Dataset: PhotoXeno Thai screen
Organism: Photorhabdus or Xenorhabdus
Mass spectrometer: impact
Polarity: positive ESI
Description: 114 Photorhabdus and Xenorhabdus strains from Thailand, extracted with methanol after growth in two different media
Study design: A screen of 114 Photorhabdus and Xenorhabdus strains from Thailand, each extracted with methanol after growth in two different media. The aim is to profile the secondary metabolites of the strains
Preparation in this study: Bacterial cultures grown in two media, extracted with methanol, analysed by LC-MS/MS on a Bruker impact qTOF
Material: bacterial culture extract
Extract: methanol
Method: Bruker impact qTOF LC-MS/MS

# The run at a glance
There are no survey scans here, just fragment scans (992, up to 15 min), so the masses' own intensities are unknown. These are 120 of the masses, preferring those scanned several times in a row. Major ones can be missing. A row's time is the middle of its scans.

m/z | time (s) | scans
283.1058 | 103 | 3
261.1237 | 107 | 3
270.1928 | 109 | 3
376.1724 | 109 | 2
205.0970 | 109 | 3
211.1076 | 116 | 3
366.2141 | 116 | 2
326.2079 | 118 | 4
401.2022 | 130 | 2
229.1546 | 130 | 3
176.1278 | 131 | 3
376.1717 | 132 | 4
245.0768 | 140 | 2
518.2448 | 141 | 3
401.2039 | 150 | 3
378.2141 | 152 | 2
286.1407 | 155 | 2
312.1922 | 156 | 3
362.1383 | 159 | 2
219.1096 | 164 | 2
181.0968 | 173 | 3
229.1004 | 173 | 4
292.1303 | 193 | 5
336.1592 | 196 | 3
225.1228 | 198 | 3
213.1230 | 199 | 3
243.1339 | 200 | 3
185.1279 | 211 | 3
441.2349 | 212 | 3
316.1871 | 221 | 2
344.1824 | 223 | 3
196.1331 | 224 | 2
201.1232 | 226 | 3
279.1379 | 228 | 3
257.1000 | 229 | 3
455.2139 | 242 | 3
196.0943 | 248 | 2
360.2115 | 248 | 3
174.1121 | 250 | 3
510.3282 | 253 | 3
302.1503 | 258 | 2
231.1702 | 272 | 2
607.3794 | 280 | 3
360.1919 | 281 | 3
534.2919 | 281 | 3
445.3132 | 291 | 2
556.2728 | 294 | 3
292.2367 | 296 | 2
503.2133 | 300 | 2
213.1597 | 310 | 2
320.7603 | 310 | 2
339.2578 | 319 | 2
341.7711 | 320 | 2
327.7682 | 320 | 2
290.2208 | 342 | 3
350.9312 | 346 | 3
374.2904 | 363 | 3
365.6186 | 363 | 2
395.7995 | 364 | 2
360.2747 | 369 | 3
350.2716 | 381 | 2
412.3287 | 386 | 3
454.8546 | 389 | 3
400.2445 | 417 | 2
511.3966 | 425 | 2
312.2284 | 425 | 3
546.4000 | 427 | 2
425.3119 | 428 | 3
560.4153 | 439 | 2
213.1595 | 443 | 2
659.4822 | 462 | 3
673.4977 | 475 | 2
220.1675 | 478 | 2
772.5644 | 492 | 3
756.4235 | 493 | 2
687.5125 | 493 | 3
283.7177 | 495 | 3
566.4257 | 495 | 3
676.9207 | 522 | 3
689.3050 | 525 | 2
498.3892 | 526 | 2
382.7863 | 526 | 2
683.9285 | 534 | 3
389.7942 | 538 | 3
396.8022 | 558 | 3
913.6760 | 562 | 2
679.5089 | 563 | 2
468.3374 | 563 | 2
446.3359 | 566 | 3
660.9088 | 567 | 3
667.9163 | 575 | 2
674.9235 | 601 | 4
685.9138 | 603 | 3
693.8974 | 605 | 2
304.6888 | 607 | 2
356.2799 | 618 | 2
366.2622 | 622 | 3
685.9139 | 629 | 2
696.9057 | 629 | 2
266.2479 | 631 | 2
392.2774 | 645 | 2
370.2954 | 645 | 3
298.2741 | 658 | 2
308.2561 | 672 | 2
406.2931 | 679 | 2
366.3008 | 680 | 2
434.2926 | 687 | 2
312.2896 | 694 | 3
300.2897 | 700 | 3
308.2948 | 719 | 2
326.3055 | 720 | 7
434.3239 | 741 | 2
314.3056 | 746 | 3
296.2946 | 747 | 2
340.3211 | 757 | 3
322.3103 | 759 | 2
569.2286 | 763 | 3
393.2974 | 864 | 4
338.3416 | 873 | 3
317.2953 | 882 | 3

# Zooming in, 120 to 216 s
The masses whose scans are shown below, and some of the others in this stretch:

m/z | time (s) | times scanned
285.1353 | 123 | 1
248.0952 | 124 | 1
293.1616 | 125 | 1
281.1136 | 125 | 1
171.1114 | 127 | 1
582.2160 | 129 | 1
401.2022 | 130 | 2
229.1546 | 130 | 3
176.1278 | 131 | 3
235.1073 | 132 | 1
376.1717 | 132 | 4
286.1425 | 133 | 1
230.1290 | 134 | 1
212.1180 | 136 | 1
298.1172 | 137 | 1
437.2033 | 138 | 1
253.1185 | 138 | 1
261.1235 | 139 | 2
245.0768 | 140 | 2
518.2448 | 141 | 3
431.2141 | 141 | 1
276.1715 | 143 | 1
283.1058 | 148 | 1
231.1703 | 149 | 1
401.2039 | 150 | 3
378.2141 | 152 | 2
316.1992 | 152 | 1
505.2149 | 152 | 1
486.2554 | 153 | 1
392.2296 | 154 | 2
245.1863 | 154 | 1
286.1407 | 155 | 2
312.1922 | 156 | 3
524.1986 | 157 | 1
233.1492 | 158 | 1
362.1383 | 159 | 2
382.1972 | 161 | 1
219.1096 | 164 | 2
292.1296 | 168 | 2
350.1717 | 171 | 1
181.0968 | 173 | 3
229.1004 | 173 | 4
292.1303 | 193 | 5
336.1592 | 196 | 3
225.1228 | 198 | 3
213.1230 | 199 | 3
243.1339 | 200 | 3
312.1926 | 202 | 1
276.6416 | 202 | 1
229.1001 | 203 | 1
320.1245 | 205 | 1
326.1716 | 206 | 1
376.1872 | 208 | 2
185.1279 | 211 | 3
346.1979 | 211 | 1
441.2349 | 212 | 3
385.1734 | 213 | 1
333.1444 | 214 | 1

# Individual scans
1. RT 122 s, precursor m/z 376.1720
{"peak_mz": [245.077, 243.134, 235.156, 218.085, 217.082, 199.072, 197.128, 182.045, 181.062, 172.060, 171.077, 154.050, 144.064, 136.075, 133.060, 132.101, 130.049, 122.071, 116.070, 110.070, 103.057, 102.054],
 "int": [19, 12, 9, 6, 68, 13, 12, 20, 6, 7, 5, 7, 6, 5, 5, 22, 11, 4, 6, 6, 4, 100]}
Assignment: C15H26N3O8+; most likely C15H25N3O8 as [M+H]+. No structure assigned.
Ranked candidates for C15H25N3O8 [M+H]+:
- Asp-Glu-Ile, CCC(C)C(NC(=O)C(CCC(=O)O)NC(=O)C(N)CC(=O)O)C(=O)O: 7%
- Asp-Glu-Leu, CC(C)CC(NC(=O)C(CCC(=O)O)NC(=O)C(N)CC(=O)O)C(=O)O: 6%
- not listed: 87%
Peaks:
- 102.054 C4H8NO2+
- 110.070 C5H8N3+
- 116.070 C5H10NO2+
- 122.071 C6H8N3+
- 130.049 C5H8NO3+
- 132.101 C6H14NO2+
- 133.060 C4H9N2O3+
- 136.075 C8H10NO+
- 144.064 C6H10NO3+
- 154.050 C7H8NO3+
- 171.077 C7H11N2O3+
- 172.060 C7H10NO4+
- 182.045 C8H8NO4+
- 197.128 C10H17N2O2+
- 199.072 C8H11N2O4+
- 243.134 C11H19N2O4+

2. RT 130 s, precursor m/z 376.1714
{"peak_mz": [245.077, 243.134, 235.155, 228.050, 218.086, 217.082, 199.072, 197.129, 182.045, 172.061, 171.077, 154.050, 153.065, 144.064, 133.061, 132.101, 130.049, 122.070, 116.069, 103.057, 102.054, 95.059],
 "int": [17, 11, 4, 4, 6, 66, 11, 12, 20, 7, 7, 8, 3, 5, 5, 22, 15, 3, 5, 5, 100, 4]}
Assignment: C15H26N3O8+; most likely C15H25N3O8 as [M+H]+. No structure assigned.
Ranked candidates for C15H25N3O8 [M+H]+:
- Asp-Glu-Ile, CCC(C)C(NC(=O)C(CCC(=O)O)NC(=O)C(N)CC(=O)O)C(=O)O: 7%
- Asp-Glu-Leu, CC(C)CC(NC(=O)C(CCC(=O)O)NC(=O)C(N)CC(=O)O)C(=O)O: 6%
- not listed: 87%
Peaks:
- 102.054 C4H8NO2+
- 116.069 C5H10NO2+
- 130.049 C5H8NO3+
- 132.101 C6H14NO2+
- 133.061 C4H9N2O3+
- 144.064 C6H10NO3+
- 154.050 C7H8NO3+
- 171.077 C7H11N2O3+
- 172.061 C7H10NO4+
- 182.045 C8H8NO4+
- 197.129 C10H17N2O2+
- 199.072 C8H11N2O4+
- 228.050 C9H10NO6+
- 243.134 C11H19N2O4+

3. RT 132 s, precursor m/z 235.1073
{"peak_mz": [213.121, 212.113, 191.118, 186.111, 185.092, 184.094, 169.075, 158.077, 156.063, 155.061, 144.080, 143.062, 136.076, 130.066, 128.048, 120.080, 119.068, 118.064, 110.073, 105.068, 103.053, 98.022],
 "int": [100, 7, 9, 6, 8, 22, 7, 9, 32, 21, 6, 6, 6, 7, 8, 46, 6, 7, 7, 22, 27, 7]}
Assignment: Tentative composition C12H15N2O3+. This scan alone may not settle the call.
Peaks:
- 98.022 C4H4NO2+
- 103.053 C8H7+
- 105.068 C8H9+
- 118.064 C8H8N+
- 119.068 C5H11O3+
- 120.080 C8H10N+
- 128.048 C9H6N+
- 130.066 C9H8N+
- 136.076 C8H10NO+ (loss of C4H5NO2)
- 144.080 C10H10N+ (loss of C2H5NO3)
- 155.061 C10H7N2+
- 156.063 C7H10NO3+ (loss of C5H5N)
- 169.075 C11H9N2+
- 185.092 C8H13N2O3+ (loss of C4H2)
- 191.118 C11H15N2O+ (loss of CO2)

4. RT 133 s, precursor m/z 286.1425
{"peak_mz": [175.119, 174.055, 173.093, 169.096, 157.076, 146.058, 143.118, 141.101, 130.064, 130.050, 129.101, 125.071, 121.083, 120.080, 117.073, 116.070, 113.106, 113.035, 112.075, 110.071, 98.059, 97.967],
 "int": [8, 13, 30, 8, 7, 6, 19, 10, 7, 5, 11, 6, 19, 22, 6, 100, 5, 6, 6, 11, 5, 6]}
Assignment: Tentative composition C17H20NO3+.
Peaks:
- 98.059 C5H8NO+
- 112.075 C6H10NO+
- 116.070 C5H10NO2+
- 120.080 C8H10N+
- 130.050 C5H8NO3+
- 130.064 C9H8N+
- 146.058 C9H8NO+
- 173.093 C12H13O+
- 174.055 C10H8NO2+

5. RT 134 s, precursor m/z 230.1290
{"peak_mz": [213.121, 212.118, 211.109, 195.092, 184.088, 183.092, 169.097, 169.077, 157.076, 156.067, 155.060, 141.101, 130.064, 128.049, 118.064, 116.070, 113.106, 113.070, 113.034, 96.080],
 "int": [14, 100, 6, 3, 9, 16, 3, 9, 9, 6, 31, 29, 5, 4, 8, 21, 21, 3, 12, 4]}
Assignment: Precursor loses H2O to 212.118. Low-mass fragments fit 113.106 C6H13N2+. Candidate ion formulas, none certain: C13H16N3O+ 0.22. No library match.

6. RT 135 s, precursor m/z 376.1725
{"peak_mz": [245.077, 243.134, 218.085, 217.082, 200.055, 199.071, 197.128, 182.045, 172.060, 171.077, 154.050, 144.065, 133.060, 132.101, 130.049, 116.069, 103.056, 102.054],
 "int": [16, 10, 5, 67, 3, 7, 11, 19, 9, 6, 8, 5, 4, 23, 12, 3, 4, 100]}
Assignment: C15H26N3O8+; most likely C15H25N3O8 as [M+H]+. No structure assigned.
Ranked candidates for C15H25N3O8 [M+H]+:
- Asp-Glu-Ile, CCC(C)C(NC(=O)C(CCC(=O)O)NC(=O)C(N)CC(=O)O)C(=O)O: 7%
- Asp-Glu-Leu, CC(C)CC(NC(=O)C(CCC(=O)O)NC(=O)C(N)CC(=O)O)C(=O)O: 6%
- not listed: 87%
Peaks:
- 102.054 C4H8NO2+
- 130.049 C5H8NO3+
- 132.101 C6H14NO2+
- 133.060 C4H9N2O3+
- 144.065 C6H10NO3+
- 154.050 C7H8NO3+
- 171.077 C7H11N2O3+
- 172.060 C7H10NO4+
- 182.045 C8H8NO4+
- 197.128 C10H17N2O2+
- 199.071 C8H11N2O4+
- 217.082 C8H13N2O5+
- 243.134 C11H19N2O4+

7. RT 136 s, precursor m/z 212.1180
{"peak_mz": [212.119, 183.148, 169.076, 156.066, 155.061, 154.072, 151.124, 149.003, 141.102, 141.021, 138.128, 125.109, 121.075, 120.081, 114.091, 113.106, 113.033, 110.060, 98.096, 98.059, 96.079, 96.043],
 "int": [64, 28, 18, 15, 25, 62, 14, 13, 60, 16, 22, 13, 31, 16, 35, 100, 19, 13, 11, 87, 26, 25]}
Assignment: Low-mass fragments fit 151.124 C9H15N2+, 138.128 C9H16N+, 113.106 C6H13N2+, 98.096 C6H12N+. Formula: undetermined. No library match.

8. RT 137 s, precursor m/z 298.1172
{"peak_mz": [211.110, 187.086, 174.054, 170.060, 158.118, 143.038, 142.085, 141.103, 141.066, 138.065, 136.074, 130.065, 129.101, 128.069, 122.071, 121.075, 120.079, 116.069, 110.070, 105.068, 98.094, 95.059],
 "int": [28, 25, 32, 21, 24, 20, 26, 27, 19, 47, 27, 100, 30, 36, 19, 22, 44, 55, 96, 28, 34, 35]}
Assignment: Candidate ion formulas, none certain: C16H16N3O3+ 0.64. Top candidate: [M+H]+ of C16H15N3O3. Under C16H16N3O3+: peaks explained: 211.110 C15H15O+, 187.086 C11H11N2O+, 174.054 C10H8NO2+, 170.060 C11H8NO+, 141.066 C6H9N2O2+, 138.065 C6H8N3O+, 136.074 C8H10NO+, 130.065 C9H8N+, 128.069 C6H10NO2+, 122.071 C6H8N3+, 121.075 C7H9N2+, 120.079 C8H10N+, 116.069 C5H10NO2+, 110.070 C5H8N3+, 105.068 C8H9+, 95.059 C5H7N2+. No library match.

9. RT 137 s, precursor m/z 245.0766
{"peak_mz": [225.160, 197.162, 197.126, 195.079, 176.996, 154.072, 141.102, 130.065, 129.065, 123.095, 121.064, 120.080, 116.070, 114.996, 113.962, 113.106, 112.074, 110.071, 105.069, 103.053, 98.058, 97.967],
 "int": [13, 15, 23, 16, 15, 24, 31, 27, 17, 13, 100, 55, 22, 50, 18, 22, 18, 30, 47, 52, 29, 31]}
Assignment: Low-mass fragments fit 116.070 C5H10NO2+, 113.106 C6H13N2+. Candidate ion formulas, none certain: C9H13N2O6+ 0.10. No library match.

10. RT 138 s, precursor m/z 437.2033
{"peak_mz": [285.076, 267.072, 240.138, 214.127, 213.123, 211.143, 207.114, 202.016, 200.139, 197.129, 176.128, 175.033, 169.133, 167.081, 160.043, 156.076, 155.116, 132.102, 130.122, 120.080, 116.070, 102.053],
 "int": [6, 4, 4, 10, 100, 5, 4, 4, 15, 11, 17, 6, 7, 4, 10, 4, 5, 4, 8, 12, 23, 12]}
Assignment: C18H30N4NaO7+; most likely C18H30N4O7 as [M+Na]+. No structure assigned. This ion alone may not settle the call.
Peaks:
- 102.053 C4H8NO2+
- 116.070 C5H10NO2+
- 120.080 C8H10N+
- 130.122 C7H16NO+
- 132.102 C6H14NO2+
- 169.133 C9H17N2O+
- 176.128 C8H18NO3+
- 285.076 C8H14N4NaO6+

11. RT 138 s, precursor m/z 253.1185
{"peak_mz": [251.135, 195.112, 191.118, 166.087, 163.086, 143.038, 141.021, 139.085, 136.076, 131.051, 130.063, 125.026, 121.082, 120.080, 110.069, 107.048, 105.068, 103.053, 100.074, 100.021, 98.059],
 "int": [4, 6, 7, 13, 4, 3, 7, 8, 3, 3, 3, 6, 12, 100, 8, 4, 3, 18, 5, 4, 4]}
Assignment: Tentative composition C12H17N2O4+. Likely class: Carboxylic acids and derivatives.
Peaks:
- 100.074 C5H10NO+
- 103.053 C8H7+
- 107.048 C7H7O+
- 120.080 C8H10N+
- 139.085 C7H11N2O+
- 163.086 C9H11N2O+ (loss of C3H6O3)
- 166.087 C9H12NO2+ (loss of C3H5NO2)
- 191.118 C11H15N2O+ (loss of CH2O3)
- 195.112 C10H15N2O2+ (loss of C2H2O2)

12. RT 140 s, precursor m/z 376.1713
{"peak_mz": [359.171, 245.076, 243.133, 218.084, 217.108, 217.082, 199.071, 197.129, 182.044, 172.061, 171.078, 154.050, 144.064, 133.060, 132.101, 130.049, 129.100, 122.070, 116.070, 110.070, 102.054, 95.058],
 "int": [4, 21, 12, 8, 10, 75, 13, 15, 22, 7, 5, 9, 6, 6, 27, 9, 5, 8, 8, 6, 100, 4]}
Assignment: C15H26N3O8+; most likely C15H25N3O8 as [M+H]+. No structure assigned.
Ranked candidates for C15H25N3O8 [M+H]+:
- Asp-Glu-Ile, CCC(C)C(NC(=O)C(CCC(=O)O)NC(=O)C(N)CC(=O)O)C(=O)O: 7%
- Asp-Glu-Leu, CC(C)CC(NC(=O)C(CCC(=O)O)NC(=O)C(N)CC(=O)O)C(=O)O: 6%
- not listed: 87%
Peaks:
- 102.054 C4H8NO2+
- 110.070 C5H8N3+
- 116.070 C5H10NO2+
- 122.070 C6H8N3+
- 130.049 C5H8NO3+
- 132.101 C6H14NO2+
- 133.060 C4H9N2O3+
- 144.064 C6H10NO3+
- 154.050 C7H8NO3+
- 171.078 C12H11O+
- 172.061 C7H10NO4+
- 182.044 C8H8NO4+
- 197.129 C10H17N2O2+
- 199.071 C8H11N2O4+
- 217.082 C8H13N2O5+
- 243.133 C11H19N2O4+
- 245.076 C9H13N2O6+

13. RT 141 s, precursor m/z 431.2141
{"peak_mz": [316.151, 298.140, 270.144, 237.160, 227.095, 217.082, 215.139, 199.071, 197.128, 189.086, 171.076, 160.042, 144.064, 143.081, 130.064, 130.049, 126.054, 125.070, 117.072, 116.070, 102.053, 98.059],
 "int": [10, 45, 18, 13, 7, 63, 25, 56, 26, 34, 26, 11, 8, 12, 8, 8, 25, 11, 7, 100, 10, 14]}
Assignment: C18H31N4O8+; most likely C18H30N4O8 as [M+H]+. No structure assigned.
Peaks:
- 98.059 C5H8NO+
- 102.053 C4H8NO2+
- 116.070 C5H10NO2+
- 125.070 C6H9N2O+
- 126.054 C6H8NO2+
- 130.049 C5H8NO3+
- 130.064 C9H8N+
- 143.081 C6H11N2O2+
- 144.064 C6H10NO3+
- 171.076 C7H11N2O3+
- 189.086 C7H13N2O4+
- 197.128 C10H17N2O2+
- 199.071 C8H11N2O4+
- 215.139 C10H19N2O3+
- 227.095 C5H15N4O6+
- 298.140 C13H20N3O5+

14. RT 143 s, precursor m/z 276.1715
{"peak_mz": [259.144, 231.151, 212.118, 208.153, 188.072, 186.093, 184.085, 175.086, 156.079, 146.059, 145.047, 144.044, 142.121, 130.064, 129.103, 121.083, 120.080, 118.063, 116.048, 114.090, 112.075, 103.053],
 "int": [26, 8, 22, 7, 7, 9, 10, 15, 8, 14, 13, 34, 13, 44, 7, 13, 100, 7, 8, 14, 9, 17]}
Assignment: Precursor loses NH3 to 259.144. Candidate ion formulas, none certain: C15H22N3O2+ 0.24; C12H26N3O2S+ 0.10. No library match.

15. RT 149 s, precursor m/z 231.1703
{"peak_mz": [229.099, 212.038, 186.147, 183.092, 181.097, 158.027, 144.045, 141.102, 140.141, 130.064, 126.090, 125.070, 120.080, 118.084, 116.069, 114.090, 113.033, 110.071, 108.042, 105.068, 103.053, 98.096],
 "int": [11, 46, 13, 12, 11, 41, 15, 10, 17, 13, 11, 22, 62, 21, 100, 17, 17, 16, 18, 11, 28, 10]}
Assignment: Low-mass fragments fit 140.141 C9H18N+, 118.084 C5H12NO2+, 116.069 C5H10NO2+, 98.096 C6H12N+. Formula: undetermined. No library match.

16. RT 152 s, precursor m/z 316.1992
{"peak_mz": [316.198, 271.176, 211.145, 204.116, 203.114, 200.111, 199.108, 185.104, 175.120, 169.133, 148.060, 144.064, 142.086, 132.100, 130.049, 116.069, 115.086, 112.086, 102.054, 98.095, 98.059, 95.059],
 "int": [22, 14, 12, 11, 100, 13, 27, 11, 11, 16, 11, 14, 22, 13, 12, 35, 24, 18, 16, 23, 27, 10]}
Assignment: Precursor loses CH3NO to 271.176. Low-mass fragments fit 116.069 C5H10NO2+, 115.086 C5H11N2O+, 102.054 C4H8NO2+, 98.095 C6H12N+. Formula: undetermined. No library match.

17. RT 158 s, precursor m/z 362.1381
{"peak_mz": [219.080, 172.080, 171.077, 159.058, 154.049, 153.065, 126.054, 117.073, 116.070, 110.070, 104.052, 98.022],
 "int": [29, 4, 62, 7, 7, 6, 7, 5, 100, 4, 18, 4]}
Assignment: Tentatively Asp-Met-Pro, CSCCC(NC(=O)C(N)CC(=O)O)C(=O)N1CCCC1C(=O)O or a related isomer (C14H23N3O6S, [M+H]+).
Ranked candidates for C14H23N3O6S [M+H]+:
- Asp-Met-Pro, CSCCC(NC(=O)C(N)CC(=O)O)C(=O)N1CCCC1C(=O)O: 41%
- Met-Asp-Pro, CSCCC(N)C(=O)NC(CC(=O)O)C(=O)N1CCCC1C(=O)O: 4%
- not listed: 55%
Peaks:
- 98.022 C4H4NO2+
- 104.052 C4H10NS+
- 116.070 C5H10NO2+
- 126.054 C6H8NO2+
- 153.065 C7H9N2O2+
- 154.049 C7H8NO3+
- 159.058 C6H11N2OS+
- 171.077 C7H11N2O3+

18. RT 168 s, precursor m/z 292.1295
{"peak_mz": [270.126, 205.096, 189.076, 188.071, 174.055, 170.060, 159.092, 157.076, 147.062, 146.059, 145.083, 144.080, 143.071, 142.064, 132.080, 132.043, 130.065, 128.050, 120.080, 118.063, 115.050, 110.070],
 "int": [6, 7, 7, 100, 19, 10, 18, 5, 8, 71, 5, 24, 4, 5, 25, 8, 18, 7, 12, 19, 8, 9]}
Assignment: Tentatively NC(CO)C(=O)NC(Cc1c[nH]c2ccccc12)C(=O)O or a related isomer (C14H17N3O4, [M+H]+). Likely class: Carboxylic acids and derivatives.
Peaks:
- 110.070 C5H8N3+
- 115.050 C4H7N2O2+
- 118.063 C8H8N+
- 120.080 C8H10N+
- 128.050 C9H6N+
- 130.065 C9H8N+
- 132.043 C8H6NO+
- 132.080 C9H10N+
- 142.064 C10H8N+
- 143.071 C7H11O3+
- 144.080 C10H10N+
- 146.059 C9H8NO+
- 157.076 C10H9N2+
- 159.092 C10H11N2+
- 170.060 C11H8NO+
- 174.055 C10H8NO2+
- 188.071 C11H10NO2+
- 205.096 C11H13N2O2+ (loss of C3H5NO2)

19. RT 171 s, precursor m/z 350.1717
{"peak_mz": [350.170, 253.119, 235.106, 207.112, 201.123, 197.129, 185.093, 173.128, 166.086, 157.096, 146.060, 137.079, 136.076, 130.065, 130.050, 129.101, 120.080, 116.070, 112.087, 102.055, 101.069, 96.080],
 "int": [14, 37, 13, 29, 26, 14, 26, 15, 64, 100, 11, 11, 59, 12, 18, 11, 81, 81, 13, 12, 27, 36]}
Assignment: Low-mass fragments fit 116.070 C5H10NO2+, 102.055 C4H8NO2+, 101.069 C4H9N2O+. Formula: undetermined. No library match.

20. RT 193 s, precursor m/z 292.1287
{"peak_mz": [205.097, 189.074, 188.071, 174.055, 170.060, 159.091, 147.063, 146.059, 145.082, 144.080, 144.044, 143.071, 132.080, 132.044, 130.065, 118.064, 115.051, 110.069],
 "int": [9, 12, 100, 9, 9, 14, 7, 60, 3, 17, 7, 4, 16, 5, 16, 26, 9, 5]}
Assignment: Tentatively NC(CO)C(=O)NC(Cc1c[nH]c2ccccc12)C(=O)O or a related isomer (C14H17N3O4, [M+H]+). Likely class: Carboxylic acids and derivatives.
Peaks:
- 110.069 C5H8N3+
- 115.051 C4H7N2O2+
- 118.064 C8H8N+
- 130.065 C9H8N+
- 132.044 C8H6NO+
- 132.080 C9H10N+
- 144.044 C9H6NO+
- 144.080 C10H10N+
- 146.059 C9H8NO+
- 159.091 C10H11N2+
- 170.060 C11H8NO+
- 174.055 C10H8NO2+
- 188.071 C11H10NO2+
- 205.097 C11H13N2O2+ (loss of C3H5NO2)

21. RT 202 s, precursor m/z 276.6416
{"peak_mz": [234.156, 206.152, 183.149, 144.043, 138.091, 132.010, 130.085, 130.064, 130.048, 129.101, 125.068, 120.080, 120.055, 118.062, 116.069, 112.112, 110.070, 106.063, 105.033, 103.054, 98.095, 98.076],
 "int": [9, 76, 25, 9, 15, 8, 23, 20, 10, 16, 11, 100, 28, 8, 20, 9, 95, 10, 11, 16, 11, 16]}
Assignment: Formula: undetermined. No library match.

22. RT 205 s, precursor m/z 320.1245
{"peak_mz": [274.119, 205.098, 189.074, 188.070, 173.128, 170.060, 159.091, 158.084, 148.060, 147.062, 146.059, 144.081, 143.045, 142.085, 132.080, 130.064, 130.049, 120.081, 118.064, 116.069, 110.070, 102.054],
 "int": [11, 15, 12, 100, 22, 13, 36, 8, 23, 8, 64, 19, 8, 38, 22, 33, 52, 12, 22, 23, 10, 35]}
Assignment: Precursor loses CH2O2 to 274.119. Candidate ion formulas, none certain: C12H22N3O5S+ 0.54; C15H18N3O5+ 0.17. Top candidate: [M+H]+ of C12H21N3O5S. Under C12H22N3O5S+: fragment formulas: 274.119 C11H20N3O3S+, 188.070 C11H10NO2+, 173.128 C8H17N2O2+, 159.091 C10H11N2+, 148.060 C5H10NO4+, 146.059 C9H8NO+, 144.081 C10H10N+, 143.045 C5H7N2O3+, 142.085 C7H12NO2+, 132.080 C9H10N+, 130.064 C9H8N+, 130.049 C5H8NO3+, 120.081 C8H10N+, 118.064 C8H8N+, 116.069 C5H10NO2+, 110.070 C5H8N3+, 102.054 C4H8NO2+. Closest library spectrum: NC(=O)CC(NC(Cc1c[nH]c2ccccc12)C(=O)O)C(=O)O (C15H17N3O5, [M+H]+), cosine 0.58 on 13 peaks; too weak to name it. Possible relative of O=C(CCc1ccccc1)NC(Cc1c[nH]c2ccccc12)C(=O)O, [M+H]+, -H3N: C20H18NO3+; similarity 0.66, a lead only.

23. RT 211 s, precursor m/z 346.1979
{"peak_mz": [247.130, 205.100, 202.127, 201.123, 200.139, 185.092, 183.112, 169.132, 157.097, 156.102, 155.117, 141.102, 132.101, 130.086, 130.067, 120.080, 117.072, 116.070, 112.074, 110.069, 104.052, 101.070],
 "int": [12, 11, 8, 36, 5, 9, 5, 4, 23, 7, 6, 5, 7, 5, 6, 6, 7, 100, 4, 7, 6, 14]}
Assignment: Tentative composition C15H28N3O6+. This spectrum alone may not be enough to confirm it.
Peaks:
- 101.070 C4H9N2O+
- 110.069 C5H8N3+
- 112.074 C6H10NO+
- 116.070 C5H10NO2+
- 120.080 C8H10N+
- 130.086 C6H12NO2+
- 132.101 C6H14NO2+
- 141.102 C7H13N2O+
- 155.117 C8H15N2O+
- 156.102 C8H14NO2+
- 157.097 C7H13N2O2+
- 169.132 C9H17N2O+
- 183.112 C9H15N2O2+
- 185.092 C8H13N2O3+
- 200.139 C9H18N3O2+
- 201.123 C9H17N2O3+

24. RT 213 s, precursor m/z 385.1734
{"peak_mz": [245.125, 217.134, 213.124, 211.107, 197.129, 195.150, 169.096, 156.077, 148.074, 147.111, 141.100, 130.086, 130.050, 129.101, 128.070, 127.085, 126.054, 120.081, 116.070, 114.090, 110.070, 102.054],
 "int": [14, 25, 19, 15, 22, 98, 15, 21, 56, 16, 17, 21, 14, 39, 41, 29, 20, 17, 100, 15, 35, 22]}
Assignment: Candidate ion formulas, none certain: C21H25N2O5+ 0.58. Top candidate: [M+H]+ of C21H24N2O5. Under C21H25N2O5+: assigned product ions: 245.125 C14H17N2O2+, 217.134 C13H17N2O+, 211.107 C10H15N2O3+, 197.129 C10H17N2O2+, 195.150 C11H19N2O+, 169.096 C8H13N2O2+, 148.074 C9H10NO+, 147.111 C6H15N2O2+, 141.100 C7H13N2O+, 130.086 C6H12NO2+, 130.050 C5H8NO3+, 128.070 C6H10NO2+, 127.085 C6H11N2O+, 126.054 C6H8NO2+, 120.081 C8H10N+, 116.070 C5H10NO2+, 114.090 C6H12NO+, 102.054 C4H8NO2+. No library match.

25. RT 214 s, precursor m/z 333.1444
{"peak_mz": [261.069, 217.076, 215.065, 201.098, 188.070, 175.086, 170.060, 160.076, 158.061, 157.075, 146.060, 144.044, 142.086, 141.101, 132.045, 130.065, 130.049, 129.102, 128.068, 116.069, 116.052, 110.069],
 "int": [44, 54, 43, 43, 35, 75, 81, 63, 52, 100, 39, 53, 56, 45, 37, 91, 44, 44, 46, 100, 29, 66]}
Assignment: Tentative composition C17H21N2O5+. This spectrum alone may not be enough to confirm it.
Peaks:
- 116.069 C5H10NO2+
- 128.068 C6H10NO2+
- 130.049 C5H8NO3+
- 130.065 C9H8N+
- 132.045 C8H6NO+
- 141.101 C7H13N2O+
- 142.086 C7H12NO2+
- 144.044 C9H6NO+
- 146.060 C9H8NO+
- 157.075 C10H9N2+
- 158.061 C10H8NO+
- 160.076 C10H10NO+
- 170.060 C11H8NO+
- 175.086 C10H11N2O+
- 188.070 C11H10NO2+
- 215.065 C8H11N2O5+
- 217.076 C15H9N2+

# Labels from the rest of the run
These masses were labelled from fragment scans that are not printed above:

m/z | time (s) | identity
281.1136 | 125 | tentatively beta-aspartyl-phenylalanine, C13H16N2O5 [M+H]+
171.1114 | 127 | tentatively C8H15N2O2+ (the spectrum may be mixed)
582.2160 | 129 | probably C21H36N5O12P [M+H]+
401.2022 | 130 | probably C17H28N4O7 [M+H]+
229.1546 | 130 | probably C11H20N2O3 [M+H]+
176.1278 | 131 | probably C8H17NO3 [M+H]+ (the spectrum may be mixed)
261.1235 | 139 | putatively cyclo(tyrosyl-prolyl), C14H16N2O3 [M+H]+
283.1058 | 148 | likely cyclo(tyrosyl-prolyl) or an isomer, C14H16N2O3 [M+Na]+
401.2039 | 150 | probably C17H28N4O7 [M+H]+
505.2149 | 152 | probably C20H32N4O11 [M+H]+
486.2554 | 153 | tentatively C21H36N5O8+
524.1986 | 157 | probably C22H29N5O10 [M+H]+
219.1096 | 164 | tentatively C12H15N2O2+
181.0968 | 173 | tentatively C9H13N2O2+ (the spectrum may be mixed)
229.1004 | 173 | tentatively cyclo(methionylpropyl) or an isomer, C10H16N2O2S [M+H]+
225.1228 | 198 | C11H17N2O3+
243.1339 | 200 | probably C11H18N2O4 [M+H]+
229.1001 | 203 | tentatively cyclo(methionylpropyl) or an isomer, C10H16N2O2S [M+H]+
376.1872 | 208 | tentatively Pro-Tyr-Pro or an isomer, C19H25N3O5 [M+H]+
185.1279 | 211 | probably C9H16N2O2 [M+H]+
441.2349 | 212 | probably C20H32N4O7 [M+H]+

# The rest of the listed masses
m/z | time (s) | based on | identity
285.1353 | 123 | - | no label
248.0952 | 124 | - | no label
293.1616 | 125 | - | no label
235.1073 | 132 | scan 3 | tentatively C12H15N2O3+
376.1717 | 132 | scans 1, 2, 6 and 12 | probably C15H25N3O8 [M+H]+
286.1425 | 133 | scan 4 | tentatively C17H20NO3+
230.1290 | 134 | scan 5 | no label
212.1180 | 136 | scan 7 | no label
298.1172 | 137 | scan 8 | no label
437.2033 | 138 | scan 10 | probably C18H30N4O7 [M+Na]+
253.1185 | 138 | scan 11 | tentatively C12H17N2O4+
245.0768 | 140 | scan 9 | no label
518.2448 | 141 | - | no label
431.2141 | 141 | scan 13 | probably C18H30N4O8 [M+H]+
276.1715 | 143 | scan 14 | no label
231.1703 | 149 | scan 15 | no label
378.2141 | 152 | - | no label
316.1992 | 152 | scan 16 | no label
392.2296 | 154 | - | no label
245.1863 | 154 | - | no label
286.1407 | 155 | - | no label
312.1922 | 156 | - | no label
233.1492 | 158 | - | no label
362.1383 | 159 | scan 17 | tentatively Asp-Met-Pro or an isomer, C14H23N3O6S [M+H]+
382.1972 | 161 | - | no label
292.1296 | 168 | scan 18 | tentatively NC(CO)C(=O)NC(Cc1c[nH]c2ccccc12)C(=O)O or an isomer, C14H17N3O4 [M+H]+
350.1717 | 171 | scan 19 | no label
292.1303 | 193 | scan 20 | tentatively NC(CO)C(=O)NC(Cc1c[nH]c2ccccc12)C(=O)O or an isomer, C14H17N3O4 [M+H]+
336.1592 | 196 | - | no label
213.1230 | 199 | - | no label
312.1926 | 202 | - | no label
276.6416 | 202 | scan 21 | no label
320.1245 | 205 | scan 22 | no label
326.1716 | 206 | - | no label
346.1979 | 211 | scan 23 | tentatively C15H28N3O6+
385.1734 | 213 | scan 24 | no label
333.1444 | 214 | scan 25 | tentatively C17H21N2O5+